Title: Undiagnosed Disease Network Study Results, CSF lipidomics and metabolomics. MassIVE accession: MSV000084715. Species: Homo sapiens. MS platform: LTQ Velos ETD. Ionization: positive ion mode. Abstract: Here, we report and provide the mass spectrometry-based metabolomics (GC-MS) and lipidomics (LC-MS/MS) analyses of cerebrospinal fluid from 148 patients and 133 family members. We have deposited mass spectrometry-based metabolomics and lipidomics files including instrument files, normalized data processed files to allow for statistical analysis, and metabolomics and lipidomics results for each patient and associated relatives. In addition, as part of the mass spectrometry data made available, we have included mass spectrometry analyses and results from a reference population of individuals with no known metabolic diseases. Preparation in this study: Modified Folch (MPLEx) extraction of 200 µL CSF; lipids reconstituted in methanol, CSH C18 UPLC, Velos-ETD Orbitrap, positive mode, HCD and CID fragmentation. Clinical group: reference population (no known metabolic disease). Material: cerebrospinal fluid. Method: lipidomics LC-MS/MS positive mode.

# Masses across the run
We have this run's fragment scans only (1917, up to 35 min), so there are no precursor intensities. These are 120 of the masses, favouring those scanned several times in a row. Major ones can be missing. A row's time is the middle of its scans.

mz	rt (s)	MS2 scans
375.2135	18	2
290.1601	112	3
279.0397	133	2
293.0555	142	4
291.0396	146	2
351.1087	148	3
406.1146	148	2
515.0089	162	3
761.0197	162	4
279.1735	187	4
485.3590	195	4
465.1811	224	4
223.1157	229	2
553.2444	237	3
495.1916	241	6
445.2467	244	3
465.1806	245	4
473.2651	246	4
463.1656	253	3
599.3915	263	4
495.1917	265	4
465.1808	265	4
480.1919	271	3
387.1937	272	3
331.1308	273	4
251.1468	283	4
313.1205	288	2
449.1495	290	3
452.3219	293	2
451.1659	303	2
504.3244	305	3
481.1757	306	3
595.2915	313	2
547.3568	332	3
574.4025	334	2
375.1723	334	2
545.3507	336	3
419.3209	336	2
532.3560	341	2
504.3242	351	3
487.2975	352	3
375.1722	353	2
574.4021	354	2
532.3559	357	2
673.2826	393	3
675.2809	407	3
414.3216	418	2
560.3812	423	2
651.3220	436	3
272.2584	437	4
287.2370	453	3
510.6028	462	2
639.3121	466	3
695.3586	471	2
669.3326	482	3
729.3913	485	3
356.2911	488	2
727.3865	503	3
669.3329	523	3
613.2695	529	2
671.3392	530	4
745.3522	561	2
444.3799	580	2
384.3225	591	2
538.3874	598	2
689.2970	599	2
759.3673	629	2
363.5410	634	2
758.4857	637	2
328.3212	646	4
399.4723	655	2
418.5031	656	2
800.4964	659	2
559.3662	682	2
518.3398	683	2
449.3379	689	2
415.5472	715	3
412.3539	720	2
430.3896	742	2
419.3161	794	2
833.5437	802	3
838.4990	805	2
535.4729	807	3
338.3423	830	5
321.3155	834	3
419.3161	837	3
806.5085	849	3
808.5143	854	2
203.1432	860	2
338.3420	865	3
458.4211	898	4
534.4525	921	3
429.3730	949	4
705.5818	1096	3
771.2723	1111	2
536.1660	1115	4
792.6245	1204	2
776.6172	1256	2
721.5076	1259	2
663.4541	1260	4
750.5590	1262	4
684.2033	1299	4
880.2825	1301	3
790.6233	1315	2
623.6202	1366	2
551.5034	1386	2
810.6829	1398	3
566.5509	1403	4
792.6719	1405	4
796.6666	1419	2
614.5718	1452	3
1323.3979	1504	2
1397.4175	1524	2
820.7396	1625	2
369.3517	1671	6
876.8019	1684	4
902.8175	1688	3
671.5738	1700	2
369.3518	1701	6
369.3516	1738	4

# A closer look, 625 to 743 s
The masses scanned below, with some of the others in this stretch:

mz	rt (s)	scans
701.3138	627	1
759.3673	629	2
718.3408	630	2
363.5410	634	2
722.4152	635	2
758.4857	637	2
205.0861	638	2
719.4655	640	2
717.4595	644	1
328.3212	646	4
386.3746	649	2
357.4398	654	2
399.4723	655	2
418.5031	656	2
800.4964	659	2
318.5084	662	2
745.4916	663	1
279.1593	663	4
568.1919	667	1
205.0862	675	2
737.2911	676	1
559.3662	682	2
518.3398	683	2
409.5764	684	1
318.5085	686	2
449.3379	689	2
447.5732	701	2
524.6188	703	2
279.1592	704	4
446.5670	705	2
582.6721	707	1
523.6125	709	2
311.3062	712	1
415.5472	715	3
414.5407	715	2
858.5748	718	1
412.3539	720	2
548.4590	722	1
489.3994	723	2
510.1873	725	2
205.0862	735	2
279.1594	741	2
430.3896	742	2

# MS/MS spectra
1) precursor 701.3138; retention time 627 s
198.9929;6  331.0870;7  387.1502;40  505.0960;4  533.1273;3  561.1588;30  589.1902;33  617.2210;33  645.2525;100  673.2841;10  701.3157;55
Mass differences fit C4H8 to 645.2525. Candidate ion formulas, none certain: C35H50NaO13+, score 0.54; C32H49N2O15+, score 0.17. If right, neutral C35H50O13, [M+Na]+. Assuming C35H50NaO13+: peaks explained: 673.2841 C33H46NaO13+, 645.2525 C31H42NaO13+, 617.2210 C29H38NaO13+, 589.1902 C27H34NaO13+, 561.1588 C25H30NaO13+, 387.1502 C14H27O12+, 331.0870 C10H19O12+.

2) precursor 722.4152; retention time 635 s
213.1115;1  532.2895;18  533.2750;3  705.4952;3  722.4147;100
Tentatively Antioxidant TH-1790, Cc1cc(C(C)(C)C)c(O)c(C)c1Cn1c(=O)n(Cc2c(C)cc(C(C)(C)C)c(O)c2C)c(=O)n(Cc2c(C)cc(C(C)(C)C)c(O)c2C)c1=O (C42H57N3O6, [M+Na]+). (p = 0.53). Likely class: Benzene and substituted derivatives. A better scan would help confirm this.
Candidates for C42H57N3O6 [M+Na]+, with the chance of each:
Antioxidant TH-1790, Cc1cc(C(C)(C)C)c(O)c(C)c1Cn1c(=O)n(Cc2c(C)cc(C(C)(C)C)c(O)c2C)c(=O)n(Cc2c(C)cc(C(C)(C)C)c(O)c2C)c1=O: 0.53
CCc1cc(Cn2c(=O)n(Cc3cc(CC)c(O)c(C(C)(C)C)c3)c(=O)n(Cc3cc(CC)c(O)c(C(C)(C)C)c3)c2=O)cc(C(C)(C)C)c1O: 0.03
CC(C)c1cc(Cn2c(=O)n(Cc3cc(C(C)C)c(O)c(C(C)C)c3)c(=O)n(Cc3cc(C(C)C)c(O)c(C(C)C)c3)c2=O)cc(C(C)C)c1O: 0.03
something else: 0.41
Peak formulas, by exact mass:
532.2895: C30H41N2NaO5+•
533.2750: C30H40NNaO6+•
722.4147: C42H57N3NaO6+ (precursor)

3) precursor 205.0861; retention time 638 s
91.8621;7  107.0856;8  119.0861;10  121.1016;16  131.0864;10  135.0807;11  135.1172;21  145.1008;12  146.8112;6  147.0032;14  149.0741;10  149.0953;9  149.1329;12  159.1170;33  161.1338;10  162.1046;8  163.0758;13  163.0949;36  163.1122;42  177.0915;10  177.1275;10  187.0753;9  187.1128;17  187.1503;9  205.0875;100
Best ion formula, uncertain: C12H13O3+. A better scan would help confirm this.

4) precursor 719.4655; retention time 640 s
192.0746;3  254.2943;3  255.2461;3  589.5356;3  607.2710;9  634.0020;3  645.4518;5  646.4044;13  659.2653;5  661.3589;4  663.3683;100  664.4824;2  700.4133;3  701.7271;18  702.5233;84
Best ion formula, uncertain: C42H61N4O6+. What was isolated is the M+2 isotope of that ion.

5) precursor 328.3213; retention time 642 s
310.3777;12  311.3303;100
Ion formula C20H42NO2+; adduct and structure open. Much of the strong signal is not assigned to this ion.

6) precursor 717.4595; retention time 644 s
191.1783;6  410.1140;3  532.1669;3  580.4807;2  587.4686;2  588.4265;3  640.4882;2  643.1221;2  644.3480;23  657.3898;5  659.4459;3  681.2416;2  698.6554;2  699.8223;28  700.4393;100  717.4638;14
Best ion formula, uncertain: C42H61N4O6+. A better scan would help confirm this.

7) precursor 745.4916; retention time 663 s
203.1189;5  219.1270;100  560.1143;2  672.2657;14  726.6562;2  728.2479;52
Best ion formula, uncertain: C44H65N4O6+. This ion alone may not settle the call.

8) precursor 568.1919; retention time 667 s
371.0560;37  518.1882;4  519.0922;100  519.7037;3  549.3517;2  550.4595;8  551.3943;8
Reads as siloxane background ion. A better scan would help confirm this. (p = 0.93)

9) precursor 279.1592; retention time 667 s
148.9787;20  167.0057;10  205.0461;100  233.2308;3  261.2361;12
Ion formula C16H23O4+; adduct and structure open. A better scan would help confirm this. Much of the strong signal is not assigned to this ion.

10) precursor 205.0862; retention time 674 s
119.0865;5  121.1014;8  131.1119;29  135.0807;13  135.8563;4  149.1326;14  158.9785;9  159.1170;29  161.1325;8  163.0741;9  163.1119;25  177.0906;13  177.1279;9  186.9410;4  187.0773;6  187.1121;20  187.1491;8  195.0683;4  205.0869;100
Best ion formula, uncertain: C12H13O3+. A better scan would help confirm this.

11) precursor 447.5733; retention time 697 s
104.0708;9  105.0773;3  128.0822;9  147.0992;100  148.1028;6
Small ions: 128.0822 C5H10N3O+, 104.0708 C4H10NO2+.

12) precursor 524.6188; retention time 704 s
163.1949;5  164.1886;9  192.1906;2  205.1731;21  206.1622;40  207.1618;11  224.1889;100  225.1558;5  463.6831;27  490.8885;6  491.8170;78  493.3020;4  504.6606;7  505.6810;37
Reads as inorganic or metal-containing ion. A better scan would help confirm this. (p = 0.78)

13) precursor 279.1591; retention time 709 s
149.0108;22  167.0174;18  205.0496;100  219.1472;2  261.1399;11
Ion formula C16H23O4+; adduct and structure open. A better scan would help confirm this. Much of the strong signal is not assigned to this ion.

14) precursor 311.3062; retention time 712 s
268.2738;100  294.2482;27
Best ion formula, uncertain: C19H39N2O+. A better scan would help confirm this.

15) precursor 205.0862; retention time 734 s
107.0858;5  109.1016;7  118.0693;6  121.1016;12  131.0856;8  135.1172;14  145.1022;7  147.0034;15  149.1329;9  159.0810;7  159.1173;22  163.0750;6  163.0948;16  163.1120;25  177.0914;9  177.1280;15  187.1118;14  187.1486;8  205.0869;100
Best ion formula, uncertain: C12H13O3+. A better scan would help confirm this.

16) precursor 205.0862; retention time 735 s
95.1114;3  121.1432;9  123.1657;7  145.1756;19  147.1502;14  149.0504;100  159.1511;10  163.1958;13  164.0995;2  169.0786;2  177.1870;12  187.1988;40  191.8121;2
Best ion formula, uncertain: C12H13O3+. A better scan would help confirm this. Much of the strong signal is not assigned to this ion.

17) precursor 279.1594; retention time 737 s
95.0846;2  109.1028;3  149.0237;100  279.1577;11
C16H23O4+; most likely C16H22O4 as [M+H]+. No structure assigned. (p = 0.97). Likely class: Benzene and substituted derivatives.
Peak formulas, by exact mass:
149.0237: C8H5O3+
279.1577: C16H23O4+ (precursor)

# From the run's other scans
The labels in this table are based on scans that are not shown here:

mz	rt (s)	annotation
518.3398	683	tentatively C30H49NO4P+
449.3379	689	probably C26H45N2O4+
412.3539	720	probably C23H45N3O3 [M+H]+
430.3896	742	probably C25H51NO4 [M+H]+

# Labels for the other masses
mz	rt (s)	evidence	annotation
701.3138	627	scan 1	unlabelled
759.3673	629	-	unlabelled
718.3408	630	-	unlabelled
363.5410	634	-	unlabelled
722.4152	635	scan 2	tentatively Antioxidant TH-1790, C42H57N3O6 [M+Na]+, usually a lab contaminant
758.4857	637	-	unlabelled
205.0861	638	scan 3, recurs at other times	tentatively C12H13O3+ (perhaps background, or a peak's tail)
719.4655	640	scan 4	perhaps an isotope peak of C42H61N4O6+
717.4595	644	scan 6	tentatively C42H61N4O6+
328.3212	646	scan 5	probably C20H42NO2+ (the spectrum may be mixed)
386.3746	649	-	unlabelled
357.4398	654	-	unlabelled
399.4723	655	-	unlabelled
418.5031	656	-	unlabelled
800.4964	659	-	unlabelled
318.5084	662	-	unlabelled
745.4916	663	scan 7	tentatively C44H65N4O6+
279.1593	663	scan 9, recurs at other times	probably C16H23O4+ (the spectrum may be mixed) (perhaps background, or a peak's tail)
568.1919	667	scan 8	probably a siloxane background ion
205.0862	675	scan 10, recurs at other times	tentatively C12H13O3+ (perhaps background, or a peak's tail)
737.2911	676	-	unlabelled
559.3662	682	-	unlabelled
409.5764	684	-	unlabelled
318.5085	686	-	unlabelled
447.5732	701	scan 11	unlabelled
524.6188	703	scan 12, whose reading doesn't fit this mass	unlabelled
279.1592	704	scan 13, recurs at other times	probably C16H23O4+ (the spectrum may be mixed) (perhaps background, or a peak's tail)
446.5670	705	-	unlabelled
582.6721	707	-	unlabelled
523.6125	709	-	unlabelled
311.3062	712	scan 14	tentatively C19H39N2O+
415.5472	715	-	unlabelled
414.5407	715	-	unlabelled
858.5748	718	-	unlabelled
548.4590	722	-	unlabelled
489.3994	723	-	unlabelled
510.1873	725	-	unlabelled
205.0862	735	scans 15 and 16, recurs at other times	tentatively C12H13O3+ (perhaps background, or a peak's tail)
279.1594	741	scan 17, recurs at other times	probably C16H22O4 [M+H]+ (perhaps background, or a peak's tail)